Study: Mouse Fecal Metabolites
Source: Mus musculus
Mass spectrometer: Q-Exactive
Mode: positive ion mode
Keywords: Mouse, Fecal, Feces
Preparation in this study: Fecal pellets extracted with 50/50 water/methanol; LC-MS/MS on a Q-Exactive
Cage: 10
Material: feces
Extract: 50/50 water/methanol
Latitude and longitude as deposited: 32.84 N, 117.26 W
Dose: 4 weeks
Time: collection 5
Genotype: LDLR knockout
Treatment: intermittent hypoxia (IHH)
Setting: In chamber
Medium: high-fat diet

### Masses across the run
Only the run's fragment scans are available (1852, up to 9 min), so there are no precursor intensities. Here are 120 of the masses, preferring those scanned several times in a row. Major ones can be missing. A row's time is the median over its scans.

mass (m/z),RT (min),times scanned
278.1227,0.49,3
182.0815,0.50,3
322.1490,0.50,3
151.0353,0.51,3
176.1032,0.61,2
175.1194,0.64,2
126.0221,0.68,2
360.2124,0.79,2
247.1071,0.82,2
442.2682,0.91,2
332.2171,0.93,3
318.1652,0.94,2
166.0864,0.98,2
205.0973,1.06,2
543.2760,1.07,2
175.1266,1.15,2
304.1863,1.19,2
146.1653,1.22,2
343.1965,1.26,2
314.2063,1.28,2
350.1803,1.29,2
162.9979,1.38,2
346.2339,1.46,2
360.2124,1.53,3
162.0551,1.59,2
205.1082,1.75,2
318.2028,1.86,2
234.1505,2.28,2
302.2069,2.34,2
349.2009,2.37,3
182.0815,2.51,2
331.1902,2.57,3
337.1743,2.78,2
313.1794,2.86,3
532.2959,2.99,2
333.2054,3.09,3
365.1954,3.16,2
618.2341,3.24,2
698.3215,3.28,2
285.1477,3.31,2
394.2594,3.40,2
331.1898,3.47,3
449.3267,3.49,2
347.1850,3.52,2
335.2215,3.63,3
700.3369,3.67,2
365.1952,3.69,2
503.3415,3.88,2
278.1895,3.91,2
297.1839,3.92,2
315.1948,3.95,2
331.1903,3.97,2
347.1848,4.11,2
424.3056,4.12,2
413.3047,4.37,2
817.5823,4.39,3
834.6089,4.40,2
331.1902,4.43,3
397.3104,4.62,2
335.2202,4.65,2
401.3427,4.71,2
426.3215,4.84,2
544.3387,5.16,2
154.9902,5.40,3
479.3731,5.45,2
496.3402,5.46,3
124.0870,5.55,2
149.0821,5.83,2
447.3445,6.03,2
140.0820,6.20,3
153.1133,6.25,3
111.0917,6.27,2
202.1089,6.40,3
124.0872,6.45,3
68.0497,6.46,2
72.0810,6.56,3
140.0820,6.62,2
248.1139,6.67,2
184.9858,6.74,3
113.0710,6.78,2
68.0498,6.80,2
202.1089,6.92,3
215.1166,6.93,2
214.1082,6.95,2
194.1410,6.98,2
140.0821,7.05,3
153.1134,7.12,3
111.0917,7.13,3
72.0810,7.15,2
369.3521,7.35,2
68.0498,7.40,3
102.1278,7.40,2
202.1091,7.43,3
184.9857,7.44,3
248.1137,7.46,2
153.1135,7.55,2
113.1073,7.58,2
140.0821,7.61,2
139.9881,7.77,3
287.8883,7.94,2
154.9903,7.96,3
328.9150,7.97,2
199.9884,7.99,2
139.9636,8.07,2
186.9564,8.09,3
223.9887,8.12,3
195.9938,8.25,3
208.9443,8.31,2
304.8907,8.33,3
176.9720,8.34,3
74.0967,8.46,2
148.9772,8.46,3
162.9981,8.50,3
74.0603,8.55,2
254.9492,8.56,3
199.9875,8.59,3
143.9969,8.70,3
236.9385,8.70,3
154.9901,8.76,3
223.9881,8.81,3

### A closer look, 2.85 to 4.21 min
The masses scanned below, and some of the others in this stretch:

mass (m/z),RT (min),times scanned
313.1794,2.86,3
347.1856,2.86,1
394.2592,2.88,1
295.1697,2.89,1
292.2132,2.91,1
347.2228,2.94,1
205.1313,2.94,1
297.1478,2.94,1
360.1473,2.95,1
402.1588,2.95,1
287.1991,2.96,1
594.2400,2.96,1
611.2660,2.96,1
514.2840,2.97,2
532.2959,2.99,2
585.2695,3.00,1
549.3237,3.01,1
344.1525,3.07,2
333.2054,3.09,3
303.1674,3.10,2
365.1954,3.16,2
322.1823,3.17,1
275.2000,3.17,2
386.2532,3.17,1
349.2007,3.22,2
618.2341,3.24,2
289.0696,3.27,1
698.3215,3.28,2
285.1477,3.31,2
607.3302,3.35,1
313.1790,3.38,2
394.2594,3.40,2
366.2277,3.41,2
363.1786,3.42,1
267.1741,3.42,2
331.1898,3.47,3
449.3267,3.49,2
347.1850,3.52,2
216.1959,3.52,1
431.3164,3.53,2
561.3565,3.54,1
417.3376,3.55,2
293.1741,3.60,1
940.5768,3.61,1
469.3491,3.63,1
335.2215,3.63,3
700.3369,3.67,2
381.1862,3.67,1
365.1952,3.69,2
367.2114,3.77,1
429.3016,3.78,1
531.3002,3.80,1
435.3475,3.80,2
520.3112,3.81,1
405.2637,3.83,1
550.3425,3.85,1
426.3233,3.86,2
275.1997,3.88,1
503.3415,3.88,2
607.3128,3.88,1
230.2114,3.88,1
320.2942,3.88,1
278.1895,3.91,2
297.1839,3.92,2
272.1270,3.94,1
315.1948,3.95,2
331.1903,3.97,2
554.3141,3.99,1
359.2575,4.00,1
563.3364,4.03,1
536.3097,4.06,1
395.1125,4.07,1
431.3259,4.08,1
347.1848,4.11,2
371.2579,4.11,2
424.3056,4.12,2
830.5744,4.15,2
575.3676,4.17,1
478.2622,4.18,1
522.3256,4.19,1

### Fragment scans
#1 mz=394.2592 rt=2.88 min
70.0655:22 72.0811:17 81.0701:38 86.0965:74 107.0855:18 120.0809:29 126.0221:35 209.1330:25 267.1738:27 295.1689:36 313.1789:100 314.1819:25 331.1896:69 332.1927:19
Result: Fragments with one fitting formula: 120.0809 C8H10N+, 107.0855 C8H11+, 86.0965 C5H12N+, 81.0701 C6H9+, 72.0811 C4H10N+, 70.0655 C4H8N+. Possible markers: 120.0809 (phenylalanine immonium), 86.0965 (leucine or isoleucine immonium), 70.0655 (proline immonium). Candidate ion formulas, none certain: C22H36NO5+, score 0.47. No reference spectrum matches.

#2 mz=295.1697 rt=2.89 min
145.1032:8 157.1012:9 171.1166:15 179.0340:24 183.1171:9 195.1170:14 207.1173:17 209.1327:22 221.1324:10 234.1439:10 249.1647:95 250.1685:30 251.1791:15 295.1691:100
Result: Composition C20H23O2+; not identified further. Estimated probability 0.98.
Peak formulas, by exact mass:
  157.1012 C12H13+
  171.1166 C13H15+
  183.1171 C14H15+
  195.1170 C15H15+
  207.1173 C16H15+ (loss of C4H8O2)
  209.1327 C16H17+ (loss of C4H6O2)
  221.1324 C17H17+ (loss of C3H6O2)
  249.1647 C19H21+ (loss of CH2O2)
  251.1791 C19H23+ (loss of CO2)
  295.1691 precursor
Chance of each structure for C20H22O2 [M+H]+:
  C=C(C)c1ccc2c(c1)CCC1C3=C(CCC21C)C(=O)OC3 (0.24)
  MF-EA-705alpha, C=CC=Cc1cc(C)ccc1C(C)=CC=CC=CCC(=O)O (0.04)
  something else (0.72)

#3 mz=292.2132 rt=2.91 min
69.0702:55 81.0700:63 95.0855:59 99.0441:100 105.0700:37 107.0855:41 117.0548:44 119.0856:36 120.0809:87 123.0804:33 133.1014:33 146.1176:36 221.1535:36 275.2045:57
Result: Best ion formula, uncertain: C14H30NO5+. This ion alone may not settle the call. Estimated probability 0.78.
Peak formulas, by exact mass:
  69.0702 C5H9+
  81.0700 C6H9+
  95.0855 C7H11+
  99.0441 C5H7O2+
  105.0700 C8H9+
  107.0855 C8H11+
  117.0548 C5H9O3+
  119.0856 C9H11+
  120.0809 C8H10N+
  123.0804 C8H11O+
  133.1014 C10H13+
  146.1176 C7H16NO2+
  221.1535 C14H21O2+

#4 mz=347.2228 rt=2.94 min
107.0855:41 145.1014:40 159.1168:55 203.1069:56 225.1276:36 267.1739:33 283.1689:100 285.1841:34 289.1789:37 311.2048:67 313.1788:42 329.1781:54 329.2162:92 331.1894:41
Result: C21H31O4+; most likely C21H30O4 as [M+H]+. No structure assigned. A better scan would help confirm this. Estimated probability 0.76.
Peak formulas, by exact mass:
  107.0855 C8H11+
  145.1014 C11H13+
  159.1168 C12H15+
  203.1069 C13H15O2+
  267.1739 C19H23O+
  283.1689 C19H23O2+
  285.1841 C19H25O2+ (loss of C2H6O2)
  289.1789 C18H25O3+ (loss of C3H6O)
  313.1788 C20H25O3+
  331.1894 C20H27O4+ (loss of CH4)
Chance of each structure for C21H30O4 [M+H]+:
  CC12CCC(O)CC1=CCC1C2CCC2(C)C1CC1OC12C(=O)CO (0.08)
  CC1OC(=O)C23CCC4C(CC=C5CC(O)CCC54C)C2(O)CCC13 (0.06)
  COC(=O)OC1CCC2(C)C(=CCC3C4CCC(=O)C4(C)CCC32)C1 (0.04)
  something else (0.82)

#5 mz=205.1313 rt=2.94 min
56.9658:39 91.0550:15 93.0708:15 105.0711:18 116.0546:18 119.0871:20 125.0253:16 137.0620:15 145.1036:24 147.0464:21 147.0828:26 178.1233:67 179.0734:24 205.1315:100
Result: Best ion formula, uncertain: C10H18N2NaO+. A better scan would help confirm this. Much of the strong signal is not assigned to this ion.

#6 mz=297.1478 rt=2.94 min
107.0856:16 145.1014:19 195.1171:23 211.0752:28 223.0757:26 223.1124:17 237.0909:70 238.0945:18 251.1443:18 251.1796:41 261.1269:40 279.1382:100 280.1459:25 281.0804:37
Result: Composition C19H21O3+; not identified further. Estimated probability 0.97.
Peak formulas, by exact mass:
  107.0856 C8H11+
  145.1014 C11H13+
  195.1171 C15H15+
  211.0752 C14H11O2+ (loss of C5H10O)
  223.0757 C15H11O2+ (loss of C4H10O)
  223.1124 C16H15O+ (loss of C3H6O2)
  237.0909 C16H13O2+ (loss of C3H8O)
  251.1443 C18H19O+ (loss of CH2O2)
  261.1269 C19H17O+ (loss of 2 H2O)
  279.1382 C19H19O2+ (loss of H2O)
  280.1459 C19H20O2+•

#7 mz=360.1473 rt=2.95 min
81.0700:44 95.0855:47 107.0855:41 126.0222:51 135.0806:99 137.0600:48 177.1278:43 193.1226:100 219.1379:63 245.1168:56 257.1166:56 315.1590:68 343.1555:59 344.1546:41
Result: C16H26NO6S+; most likely C16H25NO6S as [M+H]+. No structure assigned. A better scan would help confirm this. Estimated probability 0.77.
Peak formulas, by exact mass:
  81.0700 C6H9+
  95.0855 C7H11+
  107.0855 C8H11+
  126.0222 C2H8NO3S+
  135.0806 C9H11O+
  137.0600 C8H9O2+
  177.1278 C12H17O+
  193.1226 C12H17O2+
  219.1379 C14H19O2+
  245.1168 C15H17O3+
  257.1166 C16H17O3+
Chance of each structure for C16H25NO6S [M+H]+:
  COc1cc(CCCCCCC(=O)NCCS(=O)(=O)O)ccc1O (in silico) (0.14)
  something else (0.86)

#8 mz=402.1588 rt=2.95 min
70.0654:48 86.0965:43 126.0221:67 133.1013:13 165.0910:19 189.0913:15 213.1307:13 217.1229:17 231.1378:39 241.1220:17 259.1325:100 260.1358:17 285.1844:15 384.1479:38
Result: C18H28NO7S+; most likely C18H27NO7S as [M+H]+. No structure assigned. Estimated probability 0.90.
Peak formulas, by exact mass:
  70.0654 C4H8N+
  86.0965 C5H12N+
  126.0221 C2H8NO3S+
  133.1013 C10H13+
  165.0910 C10H13O2+
  189.0913 C12H13O2+
  213.1307 C12H21OS+
  217.1229 C14H17O2+
  231.1378 C15H19O2+
  241.1220 C16H17O2+
  259.1325 C16H19O3+
  384.1479 C18H26NO6S+ (loss of H2O)
Chance of each structure for C18H27NO7S [M+H]+:
  CC1=C(C)C(=O)C(CCC(C)(O)CCC(=O)NCCS(=O)(=O)O)=C(C)C1=O (in silico) (0.11)
  something else (0.89)

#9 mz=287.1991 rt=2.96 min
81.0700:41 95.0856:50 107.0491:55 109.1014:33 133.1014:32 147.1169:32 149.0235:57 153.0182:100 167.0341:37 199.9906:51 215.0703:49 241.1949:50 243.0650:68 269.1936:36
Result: Mass differences fit CH2O2 to 241.1949. Fragments with one fitting formula: 147.1169 C11H15+, 133.1014 C10H13+, 109.1014 C8H13+, 95.0856 C7H11+, 81.0700 C6H9+. Formula: undetermined. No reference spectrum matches.

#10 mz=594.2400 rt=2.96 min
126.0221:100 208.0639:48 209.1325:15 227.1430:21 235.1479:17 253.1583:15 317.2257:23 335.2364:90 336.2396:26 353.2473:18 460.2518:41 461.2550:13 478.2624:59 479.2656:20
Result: C26H44NO10S2+; most likely C26H43NO10S2 as [M+H]+. No structure assigned. Estimated probability 0.75. Likely class: Steroids and steroid derivatives.
Peak formulas, by exact mass:
  126.0221 C2H8NO3S+
  208.0639 C7H14NO4S+
  209.1325 C16H17+
  227.1430 C16H19O+
  235.1479 C18H19+
  253.1583 C18H21O+
  317.2257 C24H29+
  335.2364 C24H31O+
  353.2473 C24H33O2+
  460.2518 C22H38NO9+

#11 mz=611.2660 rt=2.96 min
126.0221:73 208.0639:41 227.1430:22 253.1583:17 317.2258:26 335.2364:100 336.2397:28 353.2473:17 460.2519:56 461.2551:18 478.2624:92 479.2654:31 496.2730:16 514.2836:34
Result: Appears at about the same time as scan 10, and the two masses fit one molecule, C26H43NO10S2, as [M+H]+ there and [M+NH4]+ here. That would make the ion C26H47N2O10S2+.
Peak formulas, by exact mass:
  126.0221 C2H8NO3S+
  208.0639 C7H14NO4S+
  227.1430 C16H19O+
  496.2730 C23H46NO6S2+
  514.2836 C26H44NO7S+ (loss of H3NO3S)

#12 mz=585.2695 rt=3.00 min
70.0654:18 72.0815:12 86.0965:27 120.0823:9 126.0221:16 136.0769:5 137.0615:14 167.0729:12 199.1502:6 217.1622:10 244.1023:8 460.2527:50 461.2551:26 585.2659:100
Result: Fragments with one fitting formula: 136.0769 C8H10NO+, 86.0965 C5H12N+, 72.0815 C4H10N+, 70.0654 C4H8N+. Possible markers: 86.0965 (leucine or isoleucine immonium), 70.0654 (proline immonium). Formula: undetermined. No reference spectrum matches.

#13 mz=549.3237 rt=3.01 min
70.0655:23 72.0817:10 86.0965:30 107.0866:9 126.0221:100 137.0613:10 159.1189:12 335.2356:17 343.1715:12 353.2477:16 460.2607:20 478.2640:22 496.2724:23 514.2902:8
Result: Best ion formula, uncertain: C26H49N2O8S+. This ion alone may not settle the call. Estimated probability 0.65.
Peak formulas, by exact mass:
  70.0655 C4H8N+
  72.0817 C4H10N+
  86.0965 C5H12N+
  107.0866 C8H11+
  126.0221 C2H8NO3S+
  460.2607 C22H40N2O6S+•
  478.2640 C26H40NO5S+
  496.2724 C26H42NO6S+ (loss of 2 H2O + NH3)

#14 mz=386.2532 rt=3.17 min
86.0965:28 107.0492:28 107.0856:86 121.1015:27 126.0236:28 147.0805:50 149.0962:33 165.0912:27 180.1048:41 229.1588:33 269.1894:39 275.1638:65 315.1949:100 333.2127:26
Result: Composition C20H36NO6+; not identified further. Estimated probability 0.98. Likely class: Prenol lipids.
Peak formulas, by exact mass:
  107.0492 C7H7O+
  107.0856 C8H11+
  121.1015 C9H13+
  147.0805 C10H11O+
  149.0962 C10H13O+
  165.0912 C10H13O2+
  269.1894 C19H25O+
  275.1638 C17H23O3+
  315.1949 C20H27O3+

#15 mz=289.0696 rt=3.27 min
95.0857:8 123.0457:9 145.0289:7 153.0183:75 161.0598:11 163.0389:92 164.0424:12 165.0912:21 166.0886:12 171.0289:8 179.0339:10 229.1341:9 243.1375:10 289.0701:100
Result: C15H13O6+; most likely C15H12O6 as [M+H]+. No structure assigned. Estimated probability 0.99. Likely class: Linear 1,3-diarylpropanoids.
Peak formulas, by exact mass:
  145.0289 C9H5O2+
  153.0183 C7H5O4+
  161.0598 C10H9O2+
  163.0389 C9H7O3+
  171.0289 C7H7O5+
  179.0339 C9H7O4+
  289.0701 precursor
Chance of each structure for C15H12O6 [M+H]+:
  2',3,4,4',6'-pentahydroxychalcone, O=C(C=Cc1ccc(O)c(O)c1)c1c(O)cc(O)cc1O (0.14)
  Eriodictyol, O=C1CC(c2ccc(O)c(O)c2)Oc2cc(O)cc(O)c21 (0.07)
  something else (0.79)

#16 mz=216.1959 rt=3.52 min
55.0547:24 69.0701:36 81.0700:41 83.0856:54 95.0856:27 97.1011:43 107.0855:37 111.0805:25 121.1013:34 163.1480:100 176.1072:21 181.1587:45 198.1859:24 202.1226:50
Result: Composition C12H26NO2+; not identified further. Estimated probability 1.00.
Peak formulas, by exact mass:
  55.0547 C4H7+
  69.0701 C5H9+
  81.0700 C6H9+
  83.0856 C6H11+
  95.0856 C7H11+
  97.1011 C7H13+
  107.0855 C8H11+
  111.0805 C7H11O+
  121.1013 C9H13+
  163.1480 C12H19+ (loss of 2 H2O + NH3)
  181.1587 C12H21O+ (loss of H2O + NH3)
  198.1859 C12H24NO+ (loss of H2O)

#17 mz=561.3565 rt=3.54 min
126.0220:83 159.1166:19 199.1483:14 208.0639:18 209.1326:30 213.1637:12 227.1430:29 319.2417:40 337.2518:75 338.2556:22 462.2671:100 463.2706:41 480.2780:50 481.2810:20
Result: C28H53N2O7S+; most likely C28H49NO7S as [M+NH4]+. No structure assigned. Estimated probability 0.75.
Peak formulas, by exact mass:
  126.0220 C2H8NO3S+
  159.1166 C12H15+
  199.1483 C15H19+
  208.0639 C7H14NO4S+
  213.1637 C16H21+
  227.1430 C16H19O+
  319.2417 C16H35N2O2S+
  337.2518 C16H37N2O3S+
  462.2671 C26H40NO4S+
  480.2780 C26H42NO5S+

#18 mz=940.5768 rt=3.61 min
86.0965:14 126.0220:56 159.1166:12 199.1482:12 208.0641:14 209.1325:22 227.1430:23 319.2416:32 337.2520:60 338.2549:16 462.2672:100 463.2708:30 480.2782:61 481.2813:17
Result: Fragments with one fitting formula: 159.1166 C12H15+, 86.0965 C5H12N+. Formula: undetermined. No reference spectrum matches.

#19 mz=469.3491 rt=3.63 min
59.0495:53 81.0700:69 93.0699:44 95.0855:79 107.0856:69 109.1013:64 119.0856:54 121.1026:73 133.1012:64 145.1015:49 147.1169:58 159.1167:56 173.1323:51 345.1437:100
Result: C27H49O6+; most likely C27H48O6 as [M+H]+. No structure assigned. Estimated probability 0.77. Likely class: Steroids and steroid derivatives. A better scan would help confirm this.
Peak formulas, by exact mass:
  59.0495 C3H7O+
  81.0700 C6H9+
  93.0699 C7H9+
  95.0855 C7H11+
  107.0856 C8H11+
  109.1013 C8H13+
  119.0856 C9H11+
  133.1012 C10H13+
  145.1015 C11H13+
  147.1169 C11H15+
  159.1167 C12H15+
  173.1323 C13H17+

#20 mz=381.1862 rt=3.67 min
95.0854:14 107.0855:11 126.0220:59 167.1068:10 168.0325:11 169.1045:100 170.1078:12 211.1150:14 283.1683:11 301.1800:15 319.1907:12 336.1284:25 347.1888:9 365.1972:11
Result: Mass differences fit C2H7N to 336.1284. Fragments with one fitting formula: 107.0855 C8H11+, 95.0854 C7H11+. Formula: undetermined. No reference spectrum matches.

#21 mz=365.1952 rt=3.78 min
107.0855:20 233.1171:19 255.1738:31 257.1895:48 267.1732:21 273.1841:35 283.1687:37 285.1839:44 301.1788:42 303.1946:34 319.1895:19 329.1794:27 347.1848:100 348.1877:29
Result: C20H29O6+; most likely C20H28O6 as [M+H]+. No structure assigned. Estimated probability 0.80.
Peak formulas, by exact mass:
  107.0855 C8H11+
  233.1171 C14H17O3+
  255.1738 C18H23O+
  257.1895 C18H25O+
  267.1732 C19H23O+
  273.1841 C18H25O2+ (loss of C2H4O4)
  283.1687 C19H23O2+
  285.1839 C19H25O2+ (loss of CH4O4)
  301.1788 C19H25O3+ (loss of CH2O2 + H2O)
  303.1946 C19H27O3+ (loss of CH2O3)
  319.1895 C19H27O4+ (loss of CH2O2)
  347.1848 C20H27O5+ (loss of H2O)

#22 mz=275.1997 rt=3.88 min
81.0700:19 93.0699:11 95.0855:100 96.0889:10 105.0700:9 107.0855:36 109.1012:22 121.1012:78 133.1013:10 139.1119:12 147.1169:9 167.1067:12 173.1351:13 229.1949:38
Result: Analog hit: 7-ethenyl-1,4a,7-trimethyl-3,4,4b,5,6,9,10,10a-octahydro-2H-phenanthrene-1-carboxylic acid | C=CC1(C)C=C2CCC3C(C)(C(=O)O)CCCC3(C)C2CC1 | [M+H]+ | delta -28.0313 | -C2H4. Ion C18H27O2+, neutral C18H26O2. Treat the relationship as a lead only.
Peak formulas, by exact mass:
  81.0700 C6H9+
  93.0699 C7H9+
  95.0855 C7H11+
  105.0700 C8H9+
  107.0855 C8H11+
  109.1012 C8H13+
  121.1012 C9H13+
  133.1013 C10H13+
  139.1119 C9H15O+
  147.1169 C11H15+
  167.1067 C10H15O2+
  229.1949 C17H25+ (loss of CH2O2)

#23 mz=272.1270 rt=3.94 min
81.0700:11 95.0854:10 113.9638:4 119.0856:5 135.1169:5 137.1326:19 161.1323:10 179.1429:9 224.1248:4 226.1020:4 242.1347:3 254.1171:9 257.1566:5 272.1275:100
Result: Best ion formula, uncertain: C16H18NO3+. Estimated probability 0.74.
Peak formulas, by exact mass:
  81.0700 C6H9+
  95.0854 C7H11+
  119.0856 C9H11+
  135.1169 C10H15+
  254.1171 C16H16NO2+ (loss of H2O)
  272.1275 precursor

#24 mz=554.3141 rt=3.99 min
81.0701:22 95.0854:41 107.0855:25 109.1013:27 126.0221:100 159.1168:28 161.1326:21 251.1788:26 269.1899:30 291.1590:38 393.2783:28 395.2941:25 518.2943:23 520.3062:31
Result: Mass differences fit 2 H2O to 518.2943. Fragments with one fitting formula: 161.1326 C12H17+, 159.1168 C12H15+, 109.1013 C8H13+, 107.0855 C8H11+, 95.0854 C7H11+, 81.0701 C6H9+. Formula: undetermined. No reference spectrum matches. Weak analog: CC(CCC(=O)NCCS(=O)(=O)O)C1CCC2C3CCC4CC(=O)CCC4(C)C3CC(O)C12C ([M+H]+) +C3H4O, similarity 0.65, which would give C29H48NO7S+.

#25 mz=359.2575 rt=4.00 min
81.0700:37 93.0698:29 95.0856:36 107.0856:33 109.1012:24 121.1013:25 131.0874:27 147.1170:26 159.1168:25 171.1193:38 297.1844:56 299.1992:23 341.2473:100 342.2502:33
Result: Composition C23H35O3+; not identified further. Estimated probability 0.99.
Peak formulas, by exact mass:
  81.0700 C6H9+
  93.0698 C7H9+
  95.0856 C7H11+
  107.0856 C8H11+
  109.1012 C8H13+
  121.1013 C9H13+
  147.1170 C11H15+
  159.1168 C12H15+
  297.1844 C20H25O2+
  299.1992 C20H27O2+ (loss of C3H8O)
  341.2473 C23H33O2+ (loss of H2O)

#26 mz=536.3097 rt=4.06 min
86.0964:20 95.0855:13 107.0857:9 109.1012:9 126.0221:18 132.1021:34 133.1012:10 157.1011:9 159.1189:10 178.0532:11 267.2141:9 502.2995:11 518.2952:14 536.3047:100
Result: Fragments with one fitting formula: 157.1011 C12H13+, 133.1012 C10H13+, 109.1012 C8H13+, 107.0857 C8H11+, 95.0855 C7H11+, 86.0964 C5H12N+. Possible markers: 86.0964 (leucine or isoleucine immonium). Formula: undetermined. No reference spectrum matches.

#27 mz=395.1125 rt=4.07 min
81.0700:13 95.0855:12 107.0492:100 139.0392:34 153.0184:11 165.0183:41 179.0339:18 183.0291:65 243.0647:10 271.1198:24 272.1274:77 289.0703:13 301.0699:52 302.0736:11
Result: C22H19O7+; most likely C22H18O7 as [M+H]+. No structure assigned. Estimated probability 0.98. Likely class: Diarylheptanoids.
Peak formulas, by exact mass:
  81.0700 C6H9+
  95.0855 C7H11+
  107.0492 C7H7O+
  139.0392 C7H7O3+
  153.0184 C7H5O4+
  165.0183 C8H5O4+
  179.0339 C9H7O4+
  183.0291 C8H7O5+
  243.0647 C14H11O4+
  289.0703 C15H13O6+
  301.0699 C16H13O6+ (loss of C6H6O)
Chance of each structure for C22H18O7 [M+H]+:
  Gericudranin E, O=C1c2c(cc(O)c(Cc3ccc(O)cc3)c2O)OC(c2ccc(O)cc2)C1O (0.09)
  O=C1c2c(O)cc(O)c(Cc3ccccc3O)c2OC(c2ccc(O)cc2)C1O (in silico) (0.05)
  O=C1c2c(cc(O)c(Cc3ccccc3O)c2O)OC(c2ccc(O)cc2)C1O (in silico) (0.03)
  something else (0.83)

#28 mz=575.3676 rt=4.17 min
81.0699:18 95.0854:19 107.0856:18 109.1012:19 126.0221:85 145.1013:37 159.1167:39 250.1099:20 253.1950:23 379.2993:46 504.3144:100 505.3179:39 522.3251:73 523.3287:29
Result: [M+NH4]+ of C29H51NO7S; a weak lead is CC(CCCC(C)C1CCC2C3C(O)CC4CC(O)CCC4(C)C3CC(O)C12C)C(=O)NCCS(=O)(=O)O or something close to it. Estimated probability 0.52. Likely class: Steroids and steroid derivatives.
Peak formulas, by exact mass:
  81.0699 C6H9+
  95.0854 C7H11+
  107.0856 C8H11+
  109.1012 C8H13+
  126.0221 C2H8NO3S+
  145.1013 C11H13+
  159.1167 C12H15+
  250.1099 C10H20NO4S+
  253.1950 C19H25+
  504.3144 C29H46NO4S+
  522.3251 C29H48NO5S+ (loss of 2 H2O + NH3)
Chance of each structure for C29H51NO7S [M+NH4]+:
  CC(CCCC(C)C1CCC2C3C(O)CC4CC(O)CCC4(C)C3CC(O)C12C)C(=O)NCCS(=O)(=O)O (0.27)
  CC(CCCC(C)C1CCC2C3C(O)CC4CC(O)CC(O)C4(C)C3CCC12C)C(=O)NCCS(=O)(=O)O (0.03)
  something else (0.70)

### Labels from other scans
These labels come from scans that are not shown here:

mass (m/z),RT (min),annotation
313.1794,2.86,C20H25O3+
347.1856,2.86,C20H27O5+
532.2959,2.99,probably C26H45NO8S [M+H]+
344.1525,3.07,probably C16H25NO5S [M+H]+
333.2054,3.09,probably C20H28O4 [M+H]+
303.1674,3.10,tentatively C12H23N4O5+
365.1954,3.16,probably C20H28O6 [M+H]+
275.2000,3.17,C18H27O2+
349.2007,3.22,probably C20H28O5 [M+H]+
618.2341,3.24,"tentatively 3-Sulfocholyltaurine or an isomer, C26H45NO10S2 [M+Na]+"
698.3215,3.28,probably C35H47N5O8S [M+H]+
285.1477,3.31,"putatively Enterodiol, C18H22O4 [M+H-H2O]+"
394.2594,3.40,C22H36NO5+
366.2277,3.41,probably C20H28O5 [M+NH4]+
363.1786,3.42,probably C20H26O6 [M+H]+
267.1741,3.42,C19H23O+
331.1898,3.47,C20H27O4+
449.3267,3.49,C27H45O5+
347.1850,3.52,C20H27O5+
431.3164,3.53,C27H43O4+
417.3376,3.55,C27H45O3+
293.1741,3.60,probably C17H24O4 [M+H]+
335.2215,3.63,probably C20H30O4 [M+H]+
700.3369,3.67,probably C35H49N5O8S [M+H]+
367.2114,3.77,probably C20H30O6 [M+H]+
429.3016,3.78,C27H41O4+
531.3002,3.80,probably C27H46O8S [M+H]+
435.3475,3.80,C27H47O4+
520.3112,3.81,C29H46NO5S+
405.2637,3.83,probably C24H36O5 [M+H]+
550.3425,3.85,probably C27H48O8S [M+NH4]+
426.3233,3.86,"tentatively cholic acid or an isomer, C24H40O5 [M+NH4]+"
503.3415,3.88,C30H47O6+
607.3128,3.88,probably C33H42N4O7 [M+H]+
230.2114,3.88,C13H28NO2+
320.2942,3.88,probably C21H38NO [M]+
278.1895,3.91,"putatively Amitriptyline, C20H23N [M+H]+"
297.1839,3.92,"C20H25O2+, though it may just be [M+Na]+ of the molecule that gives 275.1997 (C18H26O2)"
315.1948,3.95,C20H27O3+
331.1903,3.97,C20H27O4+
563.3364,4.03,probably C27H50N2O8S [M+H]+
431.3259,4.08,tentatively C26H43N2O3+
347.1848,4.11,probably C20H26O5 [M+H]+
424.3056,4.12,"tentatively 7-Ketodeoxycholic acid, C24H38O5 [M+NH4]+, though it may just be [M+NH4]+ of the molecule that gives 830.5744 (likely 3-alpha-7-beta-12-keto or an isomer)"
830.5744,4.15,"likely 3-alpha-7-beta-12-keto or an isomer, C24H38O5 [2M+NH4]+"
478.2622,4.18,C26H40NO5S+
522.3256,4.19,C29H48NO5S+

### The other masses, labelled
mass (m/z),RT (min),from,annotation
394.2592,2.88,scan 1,unknown
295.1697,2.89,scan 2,C20H23O2+
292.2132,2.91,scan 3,tentatively C14H30NO5+
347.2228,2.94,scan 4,probably C21H30O4 [M+H]+
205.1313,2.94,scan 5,tentatively C10H18N2NaO+ (the spectrum may be mixed)
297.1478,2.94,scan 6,C19H21O3+
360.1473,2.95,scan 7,probably C16H25NO6S [M+H]+
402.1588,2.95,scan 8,probably C18H27NO7S [M+H]+
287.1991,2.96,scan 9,unknown
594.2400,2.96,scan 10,probably C26H43NO10S2 [M+H]+
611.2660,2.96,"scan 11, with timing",probably [M+NH4]+ of the molecule that gives 594.2400 (C26H43NO10S2)
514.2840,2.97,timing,probably [M+H-H2O]+ of the molecule that gives 532.2959 (C26H45NO8S)
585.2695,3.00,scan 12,unknown
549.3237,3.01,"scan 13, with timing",probably [M+NH4]+ of the molecule that gives 532.2959 (C26H45NO8S)
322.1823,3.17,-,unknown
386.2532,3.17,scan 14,C20H36NO6+
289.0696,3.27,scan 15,probably C15H12O6 [M+H]+
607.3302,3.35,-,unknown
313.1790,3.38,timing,probably [M+H-2H2O]+ of the molecule that gives 366.2277 (C20H28O5)
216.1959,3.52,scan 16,C12H26NO2+
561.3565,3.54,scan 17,probably C28H49NO7S [M+NH4]+
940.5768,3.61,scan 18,unknown
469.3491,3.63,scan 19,probably C27H48O6 [M+H]+
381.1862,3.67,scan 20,unknown
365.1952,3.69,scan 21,probably C20H28O6 [M+H]+
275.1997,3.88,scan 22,probably C18H26O2 [M+H]+
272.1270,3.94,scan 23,tentatively C16H18NO3+
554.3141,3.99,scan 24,unknown
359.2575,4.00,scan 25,C23H35O3+
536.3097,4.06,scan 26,unknown
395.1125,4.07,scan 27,probably C22H18O7 [M+H]+
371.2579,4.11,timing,probably [M+H-2H2O]+ of the molecule that gives 830.5744 (likely 3-alpha-7-beta-12-keto or an isomer)
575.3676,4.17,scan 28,"tentatively CC(CCCC(C)C1CCC2C3C(O)CC4CC(O)CCC4(C)C3CC(O)C12C)C(=O)NCCS(=O)(=O)O or an isomer, C29H51NO7S [M+NH4]+"

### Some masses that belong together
- At 2.96 min, 2 masses probably come from one molecule, C26H43NO10S2: 594.2400 [M+H]+ and 611.2660 [M+NH4]+.
- At 2.99 min, 3 masses probably come from one molecule, C26H45NO8S: 532.2959 [M+H]+, 549.3237 [M+NH4]+ and 514.2840 [M+H-H2O]+.
- At 3.41 min, 2 masses probably come from one molecule, C20H28O5: 366.2277 [M+NH4]+ and 313.1790 [M+H-2H2O]+.
- At 4.15 min, 2 masses probably come from one molecule, likely 3-alpha-7-beta-12-keto or an isomer (C24H38O5): 830.5744 [2M+NH4]+ and 371.2579 [M+H-2H2O]+.